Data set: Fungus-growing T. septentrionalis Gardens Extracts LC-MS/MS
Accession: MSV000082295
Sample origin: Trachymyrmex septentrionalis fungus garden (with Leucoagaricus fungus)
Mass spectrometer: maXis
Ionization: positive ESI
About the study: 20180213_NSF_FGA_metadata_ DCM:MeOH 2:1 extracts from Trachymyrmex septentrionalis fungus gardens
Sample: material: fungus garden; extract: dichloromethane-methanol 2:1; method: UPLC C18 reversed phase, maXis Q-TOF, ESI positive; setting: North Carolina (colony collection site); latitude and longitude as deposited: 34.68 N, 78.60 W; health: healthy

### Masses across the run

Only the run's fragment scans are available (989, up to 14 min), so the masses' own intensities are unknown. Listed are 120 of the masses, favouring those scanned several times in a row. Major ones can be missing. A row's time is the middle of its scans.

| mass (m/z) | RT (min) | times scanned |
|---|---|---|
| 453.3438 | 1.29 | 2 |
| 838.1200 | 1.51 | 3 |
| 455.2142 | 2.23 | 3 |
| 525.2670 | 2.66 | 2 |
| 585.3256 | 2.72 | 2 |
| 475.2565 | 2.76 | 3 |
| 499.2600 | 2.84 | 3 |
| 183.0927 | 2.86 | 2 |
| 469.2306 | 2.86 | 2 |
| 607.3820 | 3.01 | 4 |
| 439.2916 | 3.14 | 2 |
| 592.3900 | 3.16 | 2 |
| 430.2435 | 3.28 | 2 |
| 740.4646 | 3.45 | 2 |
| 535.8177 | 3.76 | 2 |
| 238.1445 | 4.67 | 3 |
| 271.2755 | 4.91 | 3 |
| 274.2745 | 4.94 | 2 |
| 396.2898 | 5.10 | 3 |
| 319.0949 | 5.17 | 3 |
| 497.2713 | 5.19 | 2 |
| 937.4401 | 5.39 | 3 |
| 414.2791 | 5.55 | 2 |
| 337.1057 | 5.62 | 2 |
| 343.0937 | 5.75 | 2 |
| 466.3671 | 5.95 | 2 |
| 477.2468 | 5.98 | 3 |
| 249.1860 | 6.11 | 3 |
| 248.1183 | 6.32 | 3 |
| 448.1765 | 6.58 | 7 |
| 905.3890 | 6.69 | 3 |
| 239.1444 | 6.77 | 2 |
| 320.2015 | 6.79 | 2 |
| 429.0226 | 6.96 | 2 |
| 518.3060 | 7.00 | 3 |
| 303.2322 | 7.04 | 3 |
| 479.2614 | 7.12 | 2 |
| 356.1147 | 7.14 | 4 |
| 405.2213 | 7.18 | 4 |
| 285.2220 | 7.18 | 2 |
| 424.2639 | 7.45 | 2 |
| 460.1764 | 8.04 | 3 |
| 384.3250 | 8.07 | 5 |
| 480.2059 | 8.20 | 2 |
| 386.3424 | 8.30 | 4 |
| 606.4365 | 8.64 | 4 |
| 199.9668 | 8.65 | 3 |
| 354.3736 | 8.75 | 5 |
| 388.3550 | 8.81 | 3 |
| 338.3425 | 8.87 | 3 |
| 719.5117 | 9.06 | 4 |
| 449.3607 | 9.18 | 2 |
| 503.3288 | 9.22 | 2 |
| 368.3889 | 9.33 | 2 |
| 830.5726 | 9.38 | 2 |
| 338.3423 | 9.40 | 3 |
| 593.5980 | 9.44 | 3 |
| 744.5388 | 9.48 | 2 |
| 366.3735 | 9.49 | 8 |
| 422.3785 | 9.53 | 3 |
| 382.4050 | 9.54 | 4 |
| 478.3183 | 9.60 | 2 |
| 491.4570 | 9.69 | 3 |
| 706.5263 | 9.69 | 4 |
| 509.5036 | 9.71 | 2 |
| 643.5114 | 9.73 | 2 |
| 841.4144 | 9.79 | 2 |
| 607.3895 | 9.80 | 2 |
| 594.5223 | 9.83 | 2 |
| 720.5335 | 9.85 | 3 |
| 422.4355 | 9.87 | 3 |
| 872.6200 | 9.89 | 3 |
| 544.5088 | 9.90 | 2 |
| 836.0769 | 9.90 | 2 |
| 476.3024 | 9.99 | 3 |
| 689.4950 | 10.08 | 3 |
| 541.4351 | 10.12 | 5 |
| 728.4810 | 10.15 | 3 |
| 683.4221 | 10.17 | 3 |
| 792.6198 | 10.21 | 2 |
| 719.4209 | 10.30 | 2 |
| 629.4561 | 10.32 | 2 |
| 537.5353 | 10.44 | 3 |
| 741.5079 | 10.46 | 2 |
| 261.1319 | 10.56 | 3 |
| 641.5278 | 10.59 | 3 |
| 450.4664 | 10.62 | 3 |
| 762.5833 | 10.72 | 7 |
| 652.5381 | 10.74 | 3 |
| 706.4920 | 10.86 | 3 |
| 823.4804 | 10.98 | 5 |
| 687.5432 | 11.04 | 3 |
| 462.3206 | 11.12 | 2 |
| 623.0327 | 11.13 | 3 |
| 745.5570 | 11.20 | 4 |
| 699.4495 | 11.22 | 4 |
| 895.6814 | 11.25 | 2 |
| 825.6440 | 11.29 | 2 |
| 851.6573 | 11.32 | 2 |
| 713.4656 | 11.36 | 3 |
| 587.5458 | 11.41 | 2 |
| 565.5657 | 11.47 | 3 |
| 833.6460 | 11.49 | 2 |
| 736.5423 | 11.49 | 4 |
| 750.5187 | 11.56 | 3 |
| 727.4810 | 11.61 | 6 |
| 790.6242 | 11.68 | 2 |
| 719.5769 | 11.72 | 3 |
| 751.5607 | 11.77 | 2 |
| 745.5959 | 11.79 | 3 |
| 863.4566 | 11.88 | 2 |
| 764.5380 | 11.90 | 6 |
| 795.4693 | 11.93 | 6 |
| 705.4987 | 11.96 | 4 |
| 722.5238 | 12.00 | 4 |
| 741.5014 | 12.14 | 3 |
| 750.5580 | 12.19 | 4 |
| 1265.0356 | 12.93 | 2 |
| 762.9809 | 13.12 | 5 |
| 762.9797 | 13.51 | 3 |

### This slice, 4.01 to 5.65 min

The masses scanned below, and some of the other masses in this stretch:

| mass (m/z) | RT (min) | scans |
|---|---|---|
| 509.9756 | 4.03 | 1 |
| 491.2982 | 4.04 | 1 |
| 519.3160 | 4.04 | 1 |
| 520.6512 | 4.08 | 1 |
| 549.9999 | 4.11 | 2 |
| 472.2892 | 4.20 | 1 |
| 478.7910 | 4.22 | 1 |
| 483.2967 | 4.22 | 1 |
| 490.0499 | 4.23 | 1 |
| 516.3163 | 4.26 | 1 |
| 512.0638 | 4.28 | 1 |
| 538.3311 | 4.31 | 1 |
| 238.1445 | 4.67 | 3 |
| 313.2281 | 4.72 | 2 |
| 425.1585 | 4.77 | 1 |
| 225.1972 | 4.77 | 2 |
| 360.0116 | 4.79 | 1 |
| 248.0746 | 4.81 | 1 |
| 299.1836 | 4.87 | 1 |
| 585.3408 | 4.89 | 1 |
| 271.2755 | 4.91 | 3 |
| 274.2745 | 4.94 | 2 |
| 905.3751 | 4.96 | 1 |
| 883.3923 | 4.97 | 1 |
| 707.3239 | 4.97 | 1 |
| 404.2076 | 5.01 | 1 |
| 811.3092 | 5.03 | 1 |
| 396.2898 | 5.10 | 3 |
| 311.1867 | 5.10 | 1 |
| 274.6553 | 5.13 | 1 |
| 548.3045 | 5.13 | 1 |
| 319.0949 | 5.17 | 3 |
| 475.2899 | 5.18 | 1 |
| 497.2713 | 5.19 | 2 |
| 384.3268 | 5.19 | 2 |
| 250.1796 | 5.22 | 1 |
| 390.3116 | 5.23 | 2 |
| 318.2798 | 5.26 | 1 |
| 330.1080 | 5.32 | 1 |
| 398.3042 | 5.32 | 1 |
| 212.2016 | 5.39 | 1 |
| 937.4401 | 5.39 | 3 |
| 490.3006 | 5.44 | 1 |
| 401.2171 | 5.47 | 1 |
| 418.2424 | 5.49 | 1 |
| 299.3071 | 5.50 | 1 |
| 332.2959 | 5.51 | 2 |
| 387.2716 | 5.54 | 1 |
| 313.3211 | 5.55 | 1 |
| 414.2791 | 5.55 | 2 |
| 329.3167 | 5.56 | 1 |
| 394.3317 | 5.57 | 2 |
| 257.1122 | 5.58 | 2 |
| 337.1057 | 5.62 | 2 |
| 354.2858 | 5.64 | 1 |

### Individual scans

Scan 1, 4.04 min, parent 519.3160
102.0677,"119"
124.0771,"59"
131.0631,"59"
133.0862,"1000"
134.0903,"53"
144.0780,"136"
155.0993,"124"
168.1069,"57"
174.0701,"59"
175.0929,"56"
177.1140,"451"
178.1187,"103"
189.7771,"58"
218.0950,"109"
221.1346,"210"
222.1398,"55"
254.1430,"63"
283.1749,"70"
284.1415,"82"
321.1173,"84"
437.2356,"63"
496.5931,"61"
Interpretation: Tentative composition C26H47O10+. Estimated probability 0.57.
Peaks:
133.0862 C6H13O3+
218.0950 C13H14O3+•
283.1749 C12H27O7+
321.1173 C13H21O9+ (C13H26O lost)
437.2356 C20H37O10+ (C6H10 lost)

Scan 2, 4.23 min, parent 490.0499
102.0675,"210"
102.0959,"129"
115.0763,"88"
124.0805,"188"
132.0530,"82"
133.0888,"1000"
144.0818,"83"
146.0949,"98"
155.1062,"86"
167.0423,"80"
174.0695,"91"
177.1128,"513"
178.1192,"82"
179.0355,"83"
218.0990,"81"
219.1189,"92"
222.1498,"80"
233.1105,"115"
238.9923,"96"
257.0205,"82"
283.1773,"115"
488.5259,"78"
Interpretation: By mass alone: 144.0818 C10H10N+, 115.0763 C6H11O2+.

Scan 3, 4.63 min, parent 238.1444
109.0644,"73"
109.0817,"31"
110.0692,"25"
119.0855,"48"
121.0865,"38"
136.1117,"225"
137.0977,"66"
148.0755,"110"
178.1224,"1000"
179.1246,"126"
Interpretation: Ion C13H20NO3+, likely [M+H]+ of C13H19NO3; structure open. Estimated probability 0.85.
Peaks:
109.0644 C7H9O+ (C6H11NO2 lost)
119.0855 C9H11+ (C4H9NO3 lost)
136.1117 C9H14N+ (C4H6O3 lost)
148.0755 C9H10NO+ (C4H10O2 lost)
178.1224 C11H16NO+ (C2H4O2 lost)

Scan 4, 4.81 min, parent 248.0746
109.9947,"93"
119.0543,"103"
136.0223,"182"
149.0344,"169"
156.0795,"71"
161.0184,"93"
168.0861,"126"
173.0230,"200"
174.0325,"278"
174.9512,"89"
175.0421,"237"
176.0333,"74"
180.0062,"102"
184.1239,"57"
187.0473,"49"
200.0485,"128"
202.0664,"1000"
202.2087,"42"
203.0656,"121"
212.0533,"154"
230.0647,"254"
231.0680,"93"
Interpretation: Losses from the precursor: H2O to 230.0647, 2 H2O to 212.0533.

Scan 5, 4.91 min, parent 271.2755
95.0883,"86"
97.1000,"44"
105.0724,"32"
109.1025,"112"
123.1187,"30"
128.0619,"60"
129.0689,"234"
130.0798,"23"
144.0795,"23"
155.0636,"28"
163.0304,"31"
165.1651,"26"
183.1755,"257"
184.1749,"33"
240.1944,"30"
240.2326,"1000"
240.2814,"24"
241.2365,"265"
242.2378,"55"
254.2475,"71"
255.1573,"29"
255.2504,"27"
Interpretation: Ion C16H35N2O+, likely [M+H]+ of C16H34N2O; structure open. Estimated probability 0.81.
Peaks:
97.1000 C7H13+ (C9H22N2O lost)
109.1025 C8H13+
183.1755 C12H23O+ (C4H12N2 lost)
240.2326 C15H30NO+ (CH5N lost)
254.2475 C16H32NO+ (NH3 lost)

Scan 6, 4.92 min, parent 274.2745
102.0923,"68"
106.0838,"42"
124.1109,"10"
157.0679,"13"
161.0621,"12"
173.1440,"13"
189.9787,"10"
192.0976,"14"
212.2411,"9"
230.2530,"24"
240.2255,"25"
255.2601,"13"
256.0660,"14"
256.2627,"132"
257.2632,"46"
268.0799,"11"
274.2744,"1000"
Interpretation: The ion is C16H36NO2+. This scan alone may not settle the call. Estimated probability 0.96.
Ranked candidates:
Palmitic acid, CCCCCCCCCCCCCCCC(=O)O as [M+NH4]+ 0.23
Lauryldiethanolamine, CCCCCCCCCCCCN(CCO)CCO as [M+H]+ 0.13
Methyl pentadecanoate, CCCCCCCCCCCCCCC(=O)OC as [M+NH4]+ 0.04
not listed 0.60
Peaks:
102.0923 C5H12NO+ (C11H24O lost)
124.1109 C8H14N+
256.2627 C16H34NO+ (H2O lost)
274.2744 C16H36NO2+ precursor

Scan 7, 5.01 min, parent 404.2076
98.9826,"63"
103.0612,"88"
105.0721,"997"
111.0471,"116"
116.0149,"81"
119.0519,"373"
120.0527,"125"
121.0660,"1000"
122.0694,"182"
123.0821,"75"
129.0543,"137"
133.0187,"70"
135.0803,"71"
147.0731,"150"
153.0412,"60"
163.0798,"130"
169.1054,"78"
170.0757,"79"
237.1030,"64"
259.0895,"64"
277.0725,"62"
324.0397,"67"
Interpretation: By mass alone: 121.0660 C8H9O+.

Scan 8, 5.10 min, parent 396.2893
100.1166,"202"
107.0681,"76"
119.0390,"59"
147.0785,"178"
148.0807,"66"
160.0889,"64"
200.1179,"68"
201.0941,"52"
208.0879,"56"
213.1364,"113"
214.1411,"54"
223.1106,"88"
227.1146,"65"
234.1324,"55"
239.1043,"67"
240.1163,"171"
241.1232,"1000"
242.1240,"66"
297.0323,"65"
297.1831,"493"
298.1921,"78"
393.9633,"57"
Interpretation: Tentative composition C26H38NO2+. Estimated probability 0.82.
Peaks:
223.1106 C16H15O+ (C10H23NO lost)
240.1163 C16H16O2+•
241.1232 C16H17O2+ (C10H21N lost)
297.1831 C20H25O2+ (C6H13N lost)

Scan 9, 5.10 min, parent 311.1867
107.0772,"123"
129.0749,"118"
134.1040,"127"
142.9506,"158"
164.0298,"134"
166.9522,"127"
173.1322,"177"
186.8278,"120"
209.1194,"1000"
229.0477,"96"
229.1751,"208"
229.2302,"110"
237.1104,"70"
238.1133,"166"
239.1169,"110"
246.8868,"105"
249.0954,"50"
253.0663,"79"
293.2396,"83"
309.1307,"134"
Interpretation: The ion is C17H27O5+. This scan alone may not settle the call. Much of the strong signal is not assigned to this ion.

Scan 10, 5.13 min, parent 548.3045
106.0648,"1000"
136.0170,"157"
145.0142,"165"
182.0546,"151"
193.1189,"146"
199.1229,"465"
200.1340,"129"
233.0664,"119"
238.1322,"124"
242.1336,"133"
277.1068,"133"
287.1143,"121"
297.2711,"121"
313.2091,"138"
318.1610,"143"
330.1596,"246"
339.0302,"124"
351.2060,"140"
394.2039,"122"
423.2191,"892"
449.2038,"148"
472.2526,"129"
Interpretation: By mass alone: 145.0142 C5H5O5+, 106.0648 C7H8N+.

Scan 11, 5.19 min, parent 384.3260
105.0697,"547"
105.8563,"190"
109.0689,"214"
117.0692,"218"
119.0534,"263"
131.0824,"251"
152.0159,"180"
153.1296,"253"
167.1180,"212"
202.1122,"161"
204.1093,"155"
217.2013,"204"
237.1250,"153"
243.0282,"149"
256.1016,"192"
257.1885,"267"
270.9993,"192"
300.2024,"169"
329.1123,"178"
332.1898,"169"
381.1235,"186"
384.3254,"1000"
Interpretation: Tentative composition C26H42NO+. Much of the strong signal is not assigned to this ion.

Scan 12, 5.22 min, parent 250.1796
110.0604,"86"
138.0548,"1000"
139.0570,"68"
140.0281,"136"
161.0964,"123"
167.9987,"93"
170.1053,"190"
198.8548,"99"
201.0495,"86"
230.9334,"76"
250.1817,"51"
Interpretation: Tentative composition C15H24NO2+. Estimated probability 0.89.
Ranked candidates for C15H23NO2 [M+H]+:
Octyl 4-aminobenzoate, CCCCCCCCOC(=O)c1ccc(N)cc1 0.08
4-(octylamino)benzoic acid, CCCCCCCCNc1ccc(C(=O)O)cc1 0.05
2-ethylhexyl 4-aminobenzoate, CCCCC(CC)COC(=O)c1ccc(N)cc1 0.04
not listed 0.83
Peaks:
110.0604 C6H8NO+ (C9H16O lost)
138.0548 C7H8NO2+ (C8H16 lost)
161.0964 C11H13O+ (C4H11NO lost)
250.1817 C15H24NO2+ precursor

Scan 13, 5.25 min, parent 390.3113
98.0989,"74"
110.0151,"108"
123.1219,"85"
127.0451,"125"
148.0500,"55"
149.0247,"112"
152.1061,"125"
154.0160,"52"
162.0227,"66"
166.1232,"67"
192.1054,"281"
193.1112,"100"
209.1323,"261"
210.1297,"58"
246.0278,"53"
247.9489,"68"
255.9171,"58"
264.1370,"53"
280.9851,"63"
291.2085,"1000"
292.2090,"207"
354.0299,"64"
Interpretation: Formula candidates: C23H40N3O2+, score 0.13.

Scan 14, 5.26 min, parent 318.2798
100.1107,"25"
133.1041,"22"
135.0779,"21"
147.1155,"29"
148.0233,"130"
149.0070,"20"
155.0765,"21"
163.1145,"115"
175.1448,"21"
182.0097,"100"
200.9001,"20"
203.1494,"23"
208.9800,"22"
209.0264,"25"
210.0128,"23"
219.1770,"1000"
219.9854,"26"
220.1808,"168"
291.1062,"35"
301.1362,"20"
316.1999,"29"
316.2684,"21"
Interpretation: Tentative composition C21H36NO+. Much of the strong signal is not assigned to this ion.

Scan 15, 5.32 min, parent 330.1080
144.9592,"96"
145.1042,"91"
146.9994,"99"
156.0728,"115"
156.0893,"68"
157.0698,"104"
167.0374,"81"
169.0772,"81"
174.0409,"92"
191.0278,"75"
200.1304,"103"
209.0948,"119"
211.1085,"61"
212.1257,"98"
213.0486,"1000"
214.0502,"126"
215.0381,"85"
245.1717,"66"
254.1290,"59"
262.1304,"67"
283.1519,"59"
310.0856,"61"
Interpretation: Tentative composition C16H16N3O5+.

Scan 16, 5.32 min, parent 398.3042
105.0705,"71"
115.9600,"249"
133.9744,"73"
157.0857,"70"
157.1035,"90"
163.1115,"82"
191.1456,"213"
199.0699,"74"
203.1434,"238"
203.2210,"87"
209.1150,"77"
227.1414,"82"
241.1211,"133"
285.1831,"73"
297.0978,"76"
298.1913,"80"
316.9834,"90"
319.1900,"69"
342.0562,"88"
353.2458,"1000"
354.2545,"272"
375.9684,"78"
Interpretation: Tentative composition C26H40NO2+. Estimated probability 0.79.
Peaks:
105.0705 C8H9+
163.1115 C11H15O+
203.1434 C14H19O+ (C12H21NO lost)
227.1414 C16H19O+ (C10H21NO lost)
241.1211 C16H17O2+ (C10H23N lost)
285.1831 C19H25O2+ (C7H15N lost)
353.2458 C24H33O2+ (C2H7N lost)
354.2545 C24H34O2+•

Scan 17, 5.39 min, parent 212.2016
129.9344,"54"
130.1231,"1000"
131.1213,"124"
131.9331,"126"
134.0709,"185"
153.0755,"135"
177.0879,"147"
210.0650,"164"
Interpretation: Ion C13H26NO+, likely [M+H]+ of C13H25NO; structure open. This scan alone may not settle the call. Estimated probability 0.89.
Ranked candidates for C13H25NO [M+H]+:
N-cyclohexylheptanamide, CCCCCCC(=O)NC1CCCCC1 0.35
not listed 0.65
Peaks:
130.1231 C7H16NO+ (C6H10 lost)

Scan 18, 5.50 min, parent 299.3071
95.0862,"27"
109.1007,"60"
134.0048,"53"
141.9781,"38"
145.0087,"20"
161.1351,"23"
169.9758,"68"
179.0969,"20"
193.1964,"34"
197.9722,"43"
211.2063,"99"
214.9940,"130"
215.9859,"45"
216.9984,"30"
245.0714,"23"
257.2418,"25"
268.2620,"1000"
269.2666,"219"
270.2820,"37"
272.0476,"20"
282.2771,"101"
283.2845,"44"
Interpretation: Ion C18H39N2O+, likely [M+H]+ of C18H38N2O; structure open. This scan alone may not settle the call. Estimated probability 0.70.
Peaks:
109.1007 C8H13+
211.2063 C14H27O+ (C4H12N2 lost)
268.2620 C17H34NO+ (CH5N lost)

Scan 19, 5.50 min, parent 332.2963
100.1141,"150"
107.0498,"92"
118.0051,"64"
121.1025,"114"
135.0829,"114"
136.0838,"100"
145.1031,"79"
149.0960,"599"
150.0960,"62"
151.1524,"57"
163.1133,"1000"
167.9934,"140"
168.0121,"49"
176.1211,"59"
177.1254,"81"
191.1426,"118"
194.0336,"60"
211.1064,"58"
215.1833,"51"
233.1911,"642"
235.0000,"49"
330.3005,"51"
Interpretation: Tentative composition C22H38NO+. This scan alone may not settle the call. Estimated probability 0.85.
Peaks:
107.0498 C7H7O+
121.1025 C9H13+
149.0960 C10H13O+ (C12H25N lost)
191.1426 C13H19O+ (C9H19N lost)
233.1911 C16H25O+ (C6H13N lost)

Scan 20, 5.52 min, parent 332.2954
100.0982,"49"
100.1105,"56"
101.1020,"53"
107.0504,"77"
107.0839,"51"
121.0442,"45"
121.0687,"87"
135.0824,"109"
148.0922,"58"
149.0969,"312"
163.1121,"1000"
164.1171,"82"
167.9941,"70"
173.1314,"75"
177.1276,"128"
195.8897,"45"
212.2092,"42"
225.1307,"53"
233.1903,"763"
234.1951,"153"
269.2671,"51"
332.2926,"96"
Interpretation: Tentative composition C22H38NO+. This scan alone may not settle the call. Estimated probability 0.79.
Peaks:
107.0504 C7H7O+
149.0969 C10H13O+ (C12H25N lost)
163.1121 C11H15O+ (C11H23N lost)
173.1314 C13H17+ (C9H21NO lost)
177.1276 C12H17O+ (C10H21N lost)
233.1903 C16H25O+ (C6H13N lost)
332.2926 C22H38NO+ precursor

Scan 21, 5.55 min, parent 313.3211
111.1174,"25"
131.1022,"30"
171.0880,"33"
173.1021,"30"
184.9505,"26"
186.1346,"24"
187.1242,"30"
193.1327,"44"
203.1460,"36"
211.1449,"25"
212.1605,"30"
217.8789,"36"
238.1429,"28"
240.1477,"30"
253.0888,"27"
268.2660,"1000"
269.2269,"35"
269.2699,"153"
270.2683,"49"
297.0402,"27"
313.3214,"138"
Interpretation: Tentative composition C19H41N2O+. This scan alone may not settle the call.

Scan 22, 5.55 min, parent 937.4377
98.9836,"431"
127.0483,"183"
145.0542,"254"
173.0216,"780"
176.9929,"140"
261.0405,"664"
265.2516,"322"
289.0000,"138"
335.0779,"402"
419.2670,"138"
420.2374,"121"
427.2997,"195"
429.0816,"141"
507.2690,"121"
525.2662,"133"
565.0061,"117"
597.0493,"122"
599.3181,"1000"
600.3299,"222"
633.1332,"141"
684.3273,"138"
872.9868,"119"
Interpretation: Tentative composition C45H70NaO19+. Estimated probability 0.52.
Peaks:
173.0216 C8H6NaO3+
261.0405 C13H9O6+
335.0779 C16H15O8+
419.2670 C21H39O8+
633.1332 C25H29O19+

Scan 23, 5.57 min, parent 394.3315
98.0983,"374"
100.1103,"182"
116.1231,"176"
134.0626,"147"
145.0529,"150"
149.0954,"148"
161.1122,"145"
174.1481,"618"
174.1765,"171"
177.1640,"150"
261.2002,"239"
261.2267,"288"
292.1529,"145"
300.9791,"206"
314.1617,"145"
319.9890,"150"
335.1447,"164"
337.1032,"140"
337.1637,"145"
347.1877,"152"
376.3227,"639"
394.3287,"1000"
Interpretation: The ion is C24H44NO3+. Much of the strong signal is not assigned to this ion.

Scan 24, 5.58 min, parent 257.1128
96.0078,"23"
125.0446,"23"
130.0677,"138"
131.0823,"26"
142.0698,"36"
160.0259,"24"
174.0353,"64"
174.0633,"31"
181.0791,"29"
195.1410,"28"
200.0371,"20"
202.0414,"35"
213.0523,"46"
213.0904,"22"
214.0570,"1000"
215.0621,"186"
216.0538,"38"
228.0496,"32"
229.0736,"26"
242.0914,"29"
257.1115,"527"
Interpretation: Formula candidates: C11H17N2O5+, score 0.15.

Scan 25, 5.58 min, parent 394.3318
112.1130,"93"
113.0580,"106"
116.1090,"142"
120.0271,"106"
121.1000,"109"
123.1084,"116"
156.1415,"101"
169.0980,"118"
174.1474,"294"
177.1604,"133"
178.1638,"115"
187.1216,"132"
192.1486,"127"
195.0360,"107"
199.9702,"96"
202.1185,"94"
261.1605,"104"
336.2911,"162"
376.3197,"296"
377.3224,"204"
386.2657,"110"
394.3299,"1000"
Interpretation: The ion is C24H44NO3+.

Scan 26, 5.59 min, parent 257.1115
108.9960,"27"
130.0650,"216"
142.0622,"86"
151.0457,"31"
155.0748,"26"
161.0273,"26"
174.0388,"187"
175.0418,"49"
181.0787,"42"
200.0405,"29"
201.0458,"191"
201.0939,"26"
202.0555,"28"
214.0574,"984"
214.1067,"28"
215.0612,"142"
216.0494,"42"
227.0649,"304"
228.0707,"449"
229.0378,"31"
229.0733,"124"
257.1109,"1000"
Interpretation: Formula candidates: C15H17N2S+, score 0.13. By mass alone: 130.0650 C9H8N+.

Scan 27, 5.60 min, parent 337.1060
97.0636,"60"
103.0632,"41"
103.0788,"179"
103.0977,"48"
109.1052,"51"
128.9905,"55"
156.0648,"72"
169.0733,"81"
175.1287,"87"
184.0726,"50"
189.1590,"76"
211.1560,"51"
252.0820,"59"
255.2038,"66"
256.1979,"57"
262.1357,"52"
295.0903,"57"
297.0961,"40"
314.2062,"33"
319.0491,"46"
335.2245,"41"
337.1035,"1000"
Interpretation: Tentative composition C18H18NaO5+. This scan alone may not settle the call.

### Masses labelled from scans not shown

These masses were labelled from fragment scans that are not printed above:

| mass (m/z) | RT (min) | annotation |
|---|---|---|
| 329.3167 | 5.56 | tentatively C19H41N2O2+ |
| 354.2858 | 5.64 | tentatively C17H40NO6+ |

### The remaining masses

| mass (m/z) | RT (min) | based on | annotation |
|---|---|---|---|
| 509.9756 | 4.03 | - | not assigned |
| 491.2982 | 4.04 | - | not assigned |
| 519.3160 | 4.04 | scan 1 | tentatively C26H47O10+ |
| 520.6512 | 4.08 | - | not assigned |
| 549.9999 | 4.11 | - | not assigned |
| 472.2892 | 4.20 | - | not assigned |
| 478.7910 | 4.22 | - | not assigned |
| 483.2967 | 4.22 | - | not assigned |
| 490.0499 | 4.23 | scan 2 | not assigned |
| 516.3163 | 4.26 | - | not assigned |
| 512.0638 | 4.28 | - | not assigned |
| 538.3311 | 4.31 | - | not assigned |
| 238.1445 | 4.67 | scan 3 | probably C13H19NO3 [M+H]+ |
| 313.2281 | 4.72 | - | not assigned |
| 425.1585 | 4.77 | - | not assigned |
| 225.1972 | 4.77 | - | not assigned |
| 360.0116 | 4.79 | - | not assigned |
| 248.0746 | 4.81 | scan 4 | not assigned |
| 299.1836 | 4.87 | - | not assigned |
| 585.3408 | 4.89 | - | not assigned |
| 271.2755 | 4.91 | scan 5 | probably C16H34N2O [M+H]+ |
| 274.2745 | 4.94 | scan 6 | probably C16H36NO2+ |
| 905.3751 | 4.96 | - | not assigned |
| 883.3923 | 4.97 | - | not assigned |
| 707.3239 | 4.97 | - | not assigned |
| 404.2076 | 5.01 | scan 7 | not assigned |
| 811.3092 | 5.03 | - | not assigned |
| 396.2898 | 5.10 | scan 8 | tentatively C26H38NO2+ |
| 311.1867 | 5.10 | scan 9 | probably C17H27O5+ (the spectrum may be mixed) |
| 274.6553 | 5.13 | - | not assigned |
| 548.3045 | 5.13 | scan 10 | not assigned |
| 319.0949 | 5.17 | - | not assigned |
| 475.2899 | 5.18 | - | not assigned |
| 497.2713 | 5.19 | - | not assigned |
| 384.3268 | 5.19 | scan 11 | tentatively C26H42NO+ (the spectrum may be mixed) |
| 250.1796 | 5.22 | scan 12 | tentatively C15H24NO2+ |
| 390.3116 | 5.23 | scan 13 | not assigned |
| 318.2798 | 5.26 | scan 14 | tentatively C21H36NO+ (the spectrum may be mixed) |
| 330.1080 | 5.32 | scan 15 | tentatively C16H16N3O5+ |
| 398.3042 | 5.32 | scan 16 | tentatively C26H40NO2+ |
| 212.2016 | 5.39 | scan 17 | probably C13H25NO [M+H]+ |
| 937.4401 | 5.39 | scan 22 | tentatively C45H70NaO19+ |
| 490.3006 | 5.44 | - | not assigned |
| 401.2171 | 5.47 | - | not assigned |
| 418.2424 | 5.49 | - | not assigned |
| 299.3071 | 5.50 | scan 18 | probably C18H38N2O [M+H]+ |
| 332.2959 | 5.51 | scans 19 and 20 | tentatively C22H38NO+ |
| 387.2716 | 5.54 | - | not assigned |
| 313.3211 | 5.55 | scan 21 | tentatively C19H41N2O+ |
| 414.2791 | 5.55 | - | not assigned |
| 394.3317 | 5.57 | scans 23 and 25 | probably C24H44NO3+ (the spectrum may be mixed) |
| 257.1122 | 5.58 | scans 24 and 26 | not assigned |
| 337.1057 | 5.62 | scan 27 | tentatively C18H18NaO5+ |